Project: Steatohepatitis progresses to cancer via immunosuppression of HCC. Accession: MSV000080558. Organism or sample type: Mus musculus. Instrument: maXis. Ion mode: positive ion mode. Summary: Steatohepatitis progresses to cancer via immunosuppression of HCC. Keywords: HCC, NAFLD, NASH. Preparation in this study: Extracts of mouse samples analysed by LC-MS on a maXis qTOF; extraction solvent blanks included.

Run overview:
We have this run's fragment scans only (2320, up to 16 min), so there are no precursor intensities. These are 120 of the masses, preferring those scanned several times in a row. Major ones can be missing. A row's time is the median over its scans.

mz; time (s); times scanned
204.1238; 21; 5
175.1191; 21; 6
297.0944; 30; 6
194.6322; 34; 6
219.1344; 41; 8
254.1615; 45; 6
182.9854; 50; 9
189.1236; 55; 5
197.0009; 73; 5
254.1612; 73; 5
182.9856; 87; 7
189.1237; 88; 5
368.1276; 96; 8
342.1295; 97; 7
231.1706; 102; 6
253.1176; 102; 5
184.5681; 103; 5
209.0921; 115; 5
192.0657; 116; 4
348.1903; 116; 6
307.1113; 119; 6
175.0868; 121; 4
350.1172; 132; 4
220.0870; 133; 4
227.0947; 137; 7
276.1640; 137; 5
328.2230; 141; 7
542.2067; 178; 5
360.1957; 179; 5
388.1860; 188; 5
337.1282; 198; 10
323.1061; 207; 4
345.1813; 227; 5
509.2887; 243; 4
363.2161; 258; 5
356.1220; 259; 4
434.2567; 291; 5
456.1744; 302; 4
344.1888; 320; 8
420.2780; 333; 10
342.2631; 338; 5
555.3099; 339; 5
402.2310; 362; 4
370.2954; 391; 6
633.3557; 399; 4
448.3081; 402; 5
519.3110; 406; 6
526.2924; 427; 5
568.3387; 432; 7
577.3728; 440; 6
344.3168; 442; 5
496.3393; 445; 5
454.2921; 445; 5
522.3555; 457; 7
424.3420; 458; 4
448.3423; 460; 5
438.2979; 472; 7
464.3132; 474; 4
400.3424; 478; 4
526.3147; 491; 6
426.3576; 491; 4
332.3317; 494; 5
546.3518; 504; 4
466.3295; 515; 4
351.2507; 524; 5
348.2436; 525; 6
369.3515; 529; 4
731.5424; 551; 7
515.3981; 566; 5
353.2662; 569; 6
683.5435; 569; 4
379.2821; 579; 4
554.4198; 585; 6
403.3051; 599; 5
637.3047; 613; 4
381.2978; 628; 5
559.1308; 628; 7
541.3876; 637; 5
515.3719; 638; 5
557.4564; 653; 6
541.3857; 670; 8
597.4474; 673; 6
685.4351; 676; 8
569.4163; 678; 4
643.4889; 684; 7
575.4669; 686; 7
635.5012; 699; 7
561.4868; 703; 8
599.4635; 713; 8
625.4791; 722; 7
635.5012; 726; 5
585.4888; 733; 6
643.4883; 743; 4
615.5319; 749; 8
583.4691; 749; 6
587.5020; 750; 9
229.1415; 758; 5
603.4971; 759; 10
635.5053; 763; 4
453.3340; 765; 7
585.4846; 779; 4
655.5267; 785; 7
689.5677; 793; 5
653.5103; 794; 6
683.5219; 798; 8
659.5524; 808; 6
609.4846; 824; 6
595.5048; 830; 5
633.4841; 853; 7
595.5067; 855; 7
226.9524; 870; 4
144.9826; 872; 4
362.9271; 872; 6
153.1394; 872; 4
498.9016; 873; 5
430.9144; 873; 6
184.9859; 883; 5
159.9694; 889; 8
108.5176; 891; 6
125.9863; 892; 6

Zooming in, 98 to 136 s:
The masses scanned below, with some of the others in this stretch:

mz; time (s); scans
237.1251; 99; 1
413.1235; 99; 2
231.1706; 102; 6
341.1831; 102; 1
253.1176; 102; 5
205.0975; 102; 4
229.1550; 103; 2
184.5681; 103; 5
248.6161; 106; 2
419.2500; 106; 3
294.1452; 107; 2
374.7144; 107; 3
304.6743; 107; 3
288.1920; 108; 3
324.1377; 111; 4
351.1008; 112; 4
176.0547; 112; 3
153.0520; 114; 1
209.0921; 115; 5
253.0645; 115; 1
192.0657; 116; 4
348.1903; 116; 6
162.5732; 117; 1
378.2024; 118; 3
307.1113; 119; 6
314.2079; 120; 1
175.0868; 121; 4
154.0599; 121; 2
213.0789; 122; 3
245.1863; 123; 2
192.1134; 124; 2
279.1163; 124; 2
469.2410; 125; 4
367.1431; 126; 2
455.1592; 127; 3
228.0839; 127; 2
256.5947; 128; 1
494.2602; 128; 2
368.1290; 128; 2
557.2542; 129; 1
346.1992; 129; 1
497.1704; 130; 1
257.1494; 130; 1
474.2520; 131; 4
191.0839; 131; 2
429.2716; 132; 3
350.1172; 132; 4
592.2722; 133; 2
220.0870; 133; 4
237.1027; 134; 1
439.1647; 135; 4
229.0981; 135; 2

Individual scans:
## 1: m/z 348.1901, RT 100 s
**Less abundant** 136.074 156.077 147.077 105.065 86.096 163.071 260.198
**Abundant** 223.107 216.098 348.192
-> Low-mass fragments fit 86.096 C5H12N+.

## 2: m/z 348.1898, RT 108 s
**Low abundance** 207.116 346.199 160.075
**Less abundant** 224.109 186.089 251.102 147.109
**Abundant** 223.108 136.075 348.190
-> Unknown.

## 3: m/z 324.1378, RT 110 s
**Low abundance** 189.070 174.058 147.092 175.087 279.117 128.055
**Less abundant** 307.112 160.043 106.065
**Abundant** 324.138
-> Losses from the precursor: NH3 to 307.112, CH3NO to 279.117. [M+H]+ of C15H21N3O3S; best candidate, uncertain: CC1(C)SC(CNC(=O)C(N)c2ccccc2)NC1C(=O)O. Estimated probability 0.69. Class: Carboxylic acids and derivatives.
Ranked candidates for C15H21N3O3S [M+H]+: CC1(C)SC(CNC(=O)C(N)c2ccccc2)NC1C(=O)O: 0.69; not listed: 0.31

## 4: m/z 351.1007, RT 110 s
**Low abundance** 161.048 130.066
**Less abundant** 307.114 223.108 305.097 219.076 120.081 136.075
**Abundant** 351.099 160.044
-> Losses from the precursor: CH2O2 to 305.097. Likely formula C16H18N2O5S ([M+H]+, ion C16H19N2O5S+). This scan alone may not settle the call. Estimated probability 0.91.

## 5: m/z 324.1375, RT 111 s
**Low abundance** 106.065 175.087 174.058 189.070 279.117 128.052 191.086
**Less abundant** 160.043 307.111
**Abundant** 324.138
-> Losses from the precursor: NH3 to 307.111, CH3NO to 279.117. Fragment formulas: 307.111 C15H19N2O3S+, 189.070 C7H13N2O2S+, 175.087 C10H11N2O+, 174.058 C7H12NO2S+, 160.043 C6H10NO2S+, 106.065 C7H8N+. [M+H]+ of C15H21N3O3S; best candidate, uncertain: CC1(C)SC(CNC(=O)C(N)c2ccccc2)NC1C(=O)O. Estimated probability 0.70. Class: Carboxylic acids and derivatives.
Ranked candidates for C15H21N3O3S [M+H]+: CC1(C)SC(CNC(=O)C(N)c2ccccc2)NC1C(=O)O: 0.70; not listed: 0.30

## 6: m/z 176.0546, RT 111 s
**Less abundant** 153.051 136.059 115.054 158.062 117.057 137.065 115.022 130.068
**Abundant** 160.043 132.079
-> No annotation.

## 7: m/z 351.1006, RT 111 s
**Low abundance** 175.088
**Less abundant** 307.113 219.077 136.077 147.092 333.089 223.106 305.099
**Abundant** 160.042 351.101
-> Fragment formulas: 333.089 C16H17N2O4S+, 307.113 C15H19N2O3S+, 219.077 C11H11N2O3+, 160.042 C6H10NO2S+, 147.092 C9H11N2+, 136.077 C8H10NO+. Likely formula C16H18N2O5S ([M+H]+, ion C16H19N2O5S+). Estimated probability 0.94.
Ranked candidates for C16H18N2O5S [M+H]+: CC1(C)SC2C(NC(=O)C(O)c3ccccc3)C(=O)N2C1C(=O)O: 0.10; not listed: 0.90

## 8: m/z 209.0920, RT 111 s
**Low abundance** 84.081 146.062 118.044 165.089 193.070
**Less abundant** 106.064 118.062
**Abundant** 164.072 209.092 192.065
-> Losses from the precursor: NH3 to 192.065, CH3NO to 164.072. Assigned product ions: 192.065 C10H10NO3+, 164.072 C9H10NO2+. [M+H]+ of C10H12N2O3; a weak lead is 2-[[(2S)-2-amino-2-phenylacetyl]amino]acetic acid, NC(C(=O)NCC(=O)O)c1ccccc1 or something close to it. Estimated probability 0.65. Class: Carboxylic acids and derivatives.

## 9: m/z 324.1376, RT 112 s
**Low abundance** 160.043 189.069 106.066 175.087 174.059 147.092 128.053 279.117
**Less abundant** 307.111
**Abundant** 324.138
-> Losses from the precursor: NH3 to 307.111, CH3NO to 279.117. Assigned ions: 307.111 C15H19N2O3S+, 189.069 C7H13N2O2S+, 160.043 C6H10NO2S+, 106.066 C7H8N+. [M+H]+ of C15H21N3O3S; best candidate, uncertain: CC1(C)SC(CNC(=O)C(N)c2ccccc2)NC1C(=O)O. Estimated probability 0.70. Class: Carboxylic acids and derivatives.
Ranked candidates for C15H21N3O3S [M+H]+: CC1(C)SC(CNC(=O)C(N)c2ccccc2)NC1C(=O)O: 0.70; not listed: 0.30

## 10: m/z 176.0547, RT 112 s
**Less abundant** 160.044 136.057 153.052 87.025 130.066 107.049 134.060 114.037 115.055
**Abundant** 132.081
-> Low-mass fragments fit 115.055 C9H7+.

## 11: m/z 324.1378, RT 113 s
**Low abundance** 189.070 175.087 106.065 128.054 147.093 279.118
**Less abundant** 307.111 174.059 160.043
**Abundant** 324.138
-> Losses from the precursor: NH3 to 307.111, CH3NO to 279.118. [M+H]+ of C15H21N3O3S; best candidate, uncertain: CC1(C)SC(CNC(=O)C(N)c2ccccc2)NC1C(=O)O. Estimated probability 0.70. Class: Carboxylic acids and derivatives.
Ranked candidates for C15H21N3O3S [M+H]+: CC1(C)SC(CNC(=O)C(N)c2ccccc2)NC1C(=O)O: 0.70; not listed: 0.30

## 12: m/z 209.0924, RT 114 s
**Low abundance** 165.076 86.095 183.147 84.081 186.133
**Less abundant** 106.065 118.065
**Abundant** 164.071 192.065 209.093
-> Losses from the precursor: NH3 to 192.065, CH3NO to 164.071. Assigned ions: 192.065 C10H10NO3+, 164.071 C9H10NO2+. [M+H]+ of C10H12N2O3; a weak lead is 2-[[(2S)-2-amino-2-phenylacetyl]amino]acetic acid, NC(C(=O)NCC(=O)O)c1ccccc1 or something close to it. Estimated probability 0.66. Class: Carboxylic acids and derivatives.

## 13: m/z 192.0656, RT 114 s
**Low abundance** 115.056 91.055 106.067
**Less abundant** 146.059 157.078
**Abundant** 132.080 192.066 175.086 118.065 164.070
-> Comes out with scan 8, and the two masses fit one molecule, C10H12N2O3, as [M+H]+ there and [M+H-NH3]+ here. That would make the ion C10H10NO3+.

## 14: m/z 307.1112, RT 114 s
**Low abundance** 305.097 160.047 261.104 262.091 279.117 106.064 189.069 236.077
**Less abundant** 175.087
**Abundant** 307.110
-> Losses from the precursor: CO to 279.117, CH3NO to 262.091, CH2O2 to 261.104. Likely formula C15H18N2O3S ([M+H]+, ion C15H19N2O3S+). This scan alone may not settle the call. Estimated probability 0.89.

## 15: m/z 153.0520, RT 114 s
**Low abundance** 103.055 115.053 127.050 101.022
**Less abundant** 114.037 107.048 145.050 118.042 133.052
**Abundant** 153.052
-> Best ion formula, uncertain: C6H10NaO3+. Another ion of the same compound would help confirm this.

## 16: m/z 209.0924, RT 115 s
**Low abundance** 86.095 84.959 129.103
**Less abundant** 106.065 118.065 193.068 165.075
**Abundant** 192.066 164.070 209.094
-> Losses from the precursor: NH3 to 192.066, CH3NO to 164.070. Peaks explained: 192.066 C10H10NO3+, 164.070 C9H10NO2+, 118.065 C8H8N+, 106.065 C7H8N+. [M+H]+ of C10H12N2O3; a weak lead is 2-[[(2S)-2-amino-2-phenylacetyl]amino]acetic acid, NC(C(=O)NCC(=O)O)c1ccccc1 or something close to it. Estimated probability 0.64. Class: Carboxylic acids and derivatives.

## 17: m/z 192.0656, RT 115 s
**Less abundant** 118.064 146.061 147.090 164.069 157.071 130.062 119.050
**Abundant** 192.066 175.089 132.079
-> Comes out with scan 8, and the two masses fit one molecule, C10H12N2O3, as [M+H]+ there and [M+H-NH3]+ here. That would make the ion C10H10NO3+.

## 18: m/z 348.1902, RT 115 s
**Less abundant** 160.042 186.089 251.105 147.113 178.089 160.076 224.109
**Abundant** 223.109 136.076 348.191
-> Likely formula C16H27N3O4 ([M+Na]+, ion C16H27N3NaO4+). Another ion of the same compound would help confirm this. Estimated probability 0.88.

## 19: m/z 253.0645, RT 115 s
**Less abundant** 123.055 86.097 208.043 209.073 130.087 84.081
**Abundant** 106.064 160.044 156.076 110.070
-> Losses from the precursor: CO2 to 209.073, CH3NO to 208.043. Candidate ion formulas, none certain: C11H13N2O3S+ 0.75. Top candidate: [M+H]+ of C11H12N2O3S. If C11H13N2O3S+: assigned ions: 208.043 C10H10NO2S+, 160.044 C6H10NO2S+, 123.055 C6H7N2O+, 106.064 C7H8N+.

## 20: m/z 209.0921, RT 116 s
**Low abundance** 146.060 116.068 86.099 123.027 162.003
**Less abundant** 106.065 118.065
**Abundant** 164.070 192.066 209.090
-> Losses from the precursor: NH3 to 192.066, CH3NO to 164.070. Peaks explained: 192.066 C10H10NO3+, 164.070 C9H10NO2+, 118.065 C8H8N+, 106.065 C7H8N+. [M+H]+ of C10H12N2O3; a weak lead is 2-[[(2S)-2-amino-2-phenylacetyl]amino]acetic acid, NC(C(=O)NCC(=O)O)c1ccccc1 or something close to it. Estimated probability 0.64. Class: Carboxylic acids and derivatives.

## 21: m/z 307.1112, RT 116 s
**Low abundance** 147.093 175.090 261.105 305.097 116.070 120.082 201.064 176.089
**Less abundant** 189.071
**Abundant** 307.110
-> Losses from the precursor: CH2O2 to 261.105. Likely formula C15H18N2O3S ([M+H]+, ion C15H19N2O3S+). This scan alone may not settle the call. Estimated probability 0.91.

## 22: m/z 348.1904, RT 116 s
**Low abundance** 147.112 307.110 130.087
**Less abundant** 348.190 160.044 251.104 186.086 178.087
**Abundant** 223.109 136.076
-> Likely formula C16H27N3O4 ([M+Na]+, ion C16H27N3NaO4+). Another ion of the same compound would help confirm this. Estimated probability 0.83.

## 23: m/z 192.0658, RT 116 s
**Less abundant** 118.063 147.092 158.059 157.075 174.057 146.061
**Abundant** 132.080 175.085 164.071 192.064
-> Elutes with scan 8, and the two masses fit one molecule, C10H12N2O3, as [M+H]+ there and [M+H-NH3]+ here. So this ion is probably C10H10NO3+.

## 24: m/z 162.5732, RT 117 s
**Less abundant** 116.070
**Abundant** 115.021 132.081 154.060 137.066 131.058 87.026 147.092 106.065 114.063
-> No confident match or formula.

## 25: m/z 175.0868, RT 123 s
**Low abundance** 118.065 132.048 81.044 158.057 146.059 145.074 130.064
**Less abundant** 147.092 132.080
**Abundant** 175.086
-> Composition C10H11N2O+; not identified further. Estimated probability 0.99.

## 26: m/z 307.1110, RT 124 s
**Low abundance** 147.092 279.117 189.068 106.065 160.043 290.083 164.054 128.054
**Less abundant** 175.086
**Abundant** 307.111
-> Composition C15H19N2O3S+; not identified further. May be an in-source fragment. Estimated probability 0.99.

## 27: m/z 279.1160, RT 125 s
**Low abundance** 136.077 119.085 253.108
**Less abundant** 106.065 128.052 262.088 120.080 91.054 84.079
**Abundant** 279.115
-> Losses from the precursor: NH3 to 262.088. Best ion formula, uncertain: C14H19N2O2S+. Estimated probability 0.58.

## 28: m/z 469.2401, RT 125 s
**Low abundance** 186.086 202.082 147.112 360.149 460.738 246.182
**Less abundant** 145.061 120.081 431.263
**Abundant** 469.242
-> Low-mass fragments fit 120.081 C8H10N+.

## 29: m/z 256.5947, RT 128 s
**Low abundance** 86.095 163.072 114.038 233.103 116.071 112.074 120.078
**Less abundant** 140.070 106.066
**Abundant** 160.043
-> Unknown.

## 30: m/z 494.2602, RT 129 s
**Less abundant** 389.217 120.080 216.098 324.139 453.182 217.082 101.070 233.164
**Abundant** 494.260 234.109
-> Likely formula C23H35N5O7 ([M+H]+, ion C23H36N5O7+). Estimated probability 0.96. Class: Polypeptides.

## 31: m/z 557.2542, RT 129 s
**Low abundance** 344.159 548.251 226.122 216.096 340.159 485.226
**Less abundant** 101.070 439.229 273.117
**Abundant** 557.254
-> Low-mass fragments fit 101.070 C4H9N2O+.

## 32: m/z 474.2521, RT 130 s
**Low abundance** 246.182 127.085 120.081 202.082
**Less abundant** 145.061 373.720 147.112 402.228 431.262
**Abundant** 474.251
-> Not annotated.

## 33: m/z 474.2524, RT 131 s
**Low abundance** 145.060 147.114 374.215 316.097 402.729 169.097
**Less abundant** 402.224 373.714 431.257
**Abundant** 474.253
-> No confident match or formula.

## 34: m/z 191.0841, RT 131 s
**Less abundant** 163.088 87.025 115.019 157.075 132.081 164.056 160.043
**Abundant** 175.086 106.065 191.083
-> Losses from the precursor: CO to 163.088, CH5N to 160.043.

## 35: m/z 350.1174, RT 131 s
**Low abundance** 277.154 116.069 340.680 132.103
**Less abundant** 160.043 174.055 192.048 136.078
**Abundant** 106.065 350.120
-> [M+H]+ of C16H19N3O4S; probably Ampicillin, CC1(C)SC2C(NC(=O)C(N)c3ccccc3)C(=O)N2C1C(=O)O or a near isomer. Estimated probability 0.77.

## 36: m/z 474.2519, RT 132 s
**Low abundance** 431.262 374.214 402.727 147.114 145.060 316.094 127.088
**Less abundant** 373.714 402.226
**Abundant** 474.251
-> Low-mass fragments fit 127.088 C6H11N2O+.

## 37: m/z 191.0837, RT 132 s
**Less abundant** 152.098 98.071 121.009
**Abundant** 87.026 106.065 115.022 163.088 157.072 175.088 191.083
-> Losses from the precursor: CO to 163.088.

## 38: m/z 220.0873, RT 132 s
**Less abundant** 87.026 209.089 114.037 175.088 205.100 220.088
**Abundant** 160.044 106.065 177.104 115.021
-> No confident match or formula.

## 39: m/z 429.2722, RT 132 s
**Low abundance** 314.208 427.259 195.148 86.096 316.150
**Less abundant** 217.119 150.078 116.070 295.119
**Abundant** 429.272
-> Likely formula C20H36N4O6 ([M+H]+, ion C20H37N4O6+). This scan alone may not settle the call. Estimated probability 0.92.

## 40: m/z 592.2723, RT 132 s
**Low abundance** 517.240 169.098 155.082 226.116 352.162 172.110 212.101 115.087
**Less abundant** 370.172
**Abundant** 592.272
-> Losses from the precursor: C2H5NO2 to 517.240. Low-mass fragments fit 115.087 C5H11N2O+.

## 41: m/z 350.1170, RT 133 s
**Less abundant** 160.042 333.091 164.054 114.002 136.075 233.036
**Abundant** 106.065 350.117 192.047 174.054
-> Losses from the precursor: NH3 to 333.091. [M+H]+ of C16H19N3O4S; probably Ampicillin, CC1(C)SC2C(NC(=O)C(N)c3ccccc3)C(=O)N2C1C(=O)O or a near isomer. Estimated probability 0.77.

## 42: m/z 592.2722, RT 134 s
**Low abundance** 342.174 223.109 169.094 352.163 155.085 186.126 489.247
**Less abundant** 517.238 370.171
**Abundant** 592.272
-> Losses from the precursor: C2H5NO2 to 517.238.

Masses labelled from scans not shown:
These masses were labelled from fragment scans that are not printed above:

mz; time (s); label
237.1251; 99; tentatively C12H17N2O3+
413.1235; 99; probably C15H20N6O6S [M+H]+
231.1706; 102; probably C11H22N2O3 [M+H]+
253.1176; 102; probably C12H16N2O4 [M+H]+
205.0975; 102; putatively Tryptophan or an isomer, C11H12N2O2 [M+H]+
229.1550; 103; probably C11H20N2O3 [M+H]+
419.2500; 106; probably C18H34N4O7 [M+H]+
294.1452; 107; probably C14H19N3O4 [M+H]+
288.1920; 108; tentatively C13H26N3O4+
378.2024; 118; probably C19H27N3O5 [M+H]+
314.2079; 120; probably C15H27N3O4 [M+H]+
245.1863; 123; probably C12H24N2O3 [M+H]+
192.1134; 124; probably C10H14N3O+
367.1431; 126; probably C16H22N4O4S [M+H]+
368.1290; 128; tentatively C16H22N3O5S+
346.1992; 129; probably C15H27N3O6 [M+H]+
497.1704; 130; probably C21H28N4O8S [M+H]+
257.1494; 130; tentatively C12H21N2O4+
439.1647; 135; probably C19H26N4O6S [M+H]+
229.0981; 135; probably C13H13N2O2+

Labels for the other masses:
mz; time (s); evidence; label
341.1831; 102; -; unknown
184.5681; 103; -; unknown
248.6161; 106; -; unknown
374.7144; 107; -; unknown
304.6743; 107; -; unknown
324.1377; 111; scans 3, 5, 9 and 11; tentatively CC1(C)SC(CNC(=O)C(N)c2ccccc2)NC1C(=O)O, C15H21N3O3S [M+H]+
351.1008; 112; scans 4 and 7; probably C16H18N2O5S [M+H]+
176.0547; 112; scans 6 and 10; unknown
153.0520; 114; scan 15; tentatively C6H10NaO3+
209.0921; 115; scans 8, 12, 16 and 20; tentatively 2-[[(2S)-2-amino-2-phenylacetyl]amino]acetic acid or an isomer, C10H12N2O3 [M+H]+
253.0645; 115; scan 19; unknown
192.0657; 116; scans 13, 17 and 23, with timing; probably [M+H-NH3]+ of the molecule that gives 209.0921 (C10H12N2O3)
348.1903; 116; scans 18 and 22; probably C16H27N3O4 [M+Na]+
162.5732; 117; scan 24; unknown
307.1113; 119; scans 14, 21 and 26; probably C15H18N2O3S [M+H]+
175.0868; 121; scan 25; C10H11N2O+
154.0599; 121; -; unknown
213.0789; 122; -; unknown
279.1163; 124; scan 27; tentatively C14H19N2O2S+
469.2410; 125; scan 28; unknown
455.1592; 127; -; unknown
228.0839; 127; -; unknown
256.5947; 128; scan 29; unknown
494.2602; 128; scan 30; probably C23H35N5O7 [M+H]+
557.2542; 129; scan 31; unknown
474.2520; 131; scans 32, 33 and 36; unknown
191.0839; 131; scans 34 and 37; unknown
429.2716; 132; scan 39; probably C20H36N4O6 [M+H]+
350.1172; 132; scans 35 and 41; likely Ampicillin or an isomer, C16H19N3O4S [M+H]+
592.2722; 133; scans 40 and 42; unknown
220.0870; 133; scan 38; unknown
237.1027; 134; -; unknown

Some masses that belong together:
- At 115 s, 2 masses probably come from one molecule, tentatively 2-[[(2S)-2-amino-2-phenylacetyl]amino]acetic acid or an isomer (C10H12N2O3): 209.0921 [M+H]+ and 192.0657 [M+H-NH3]+.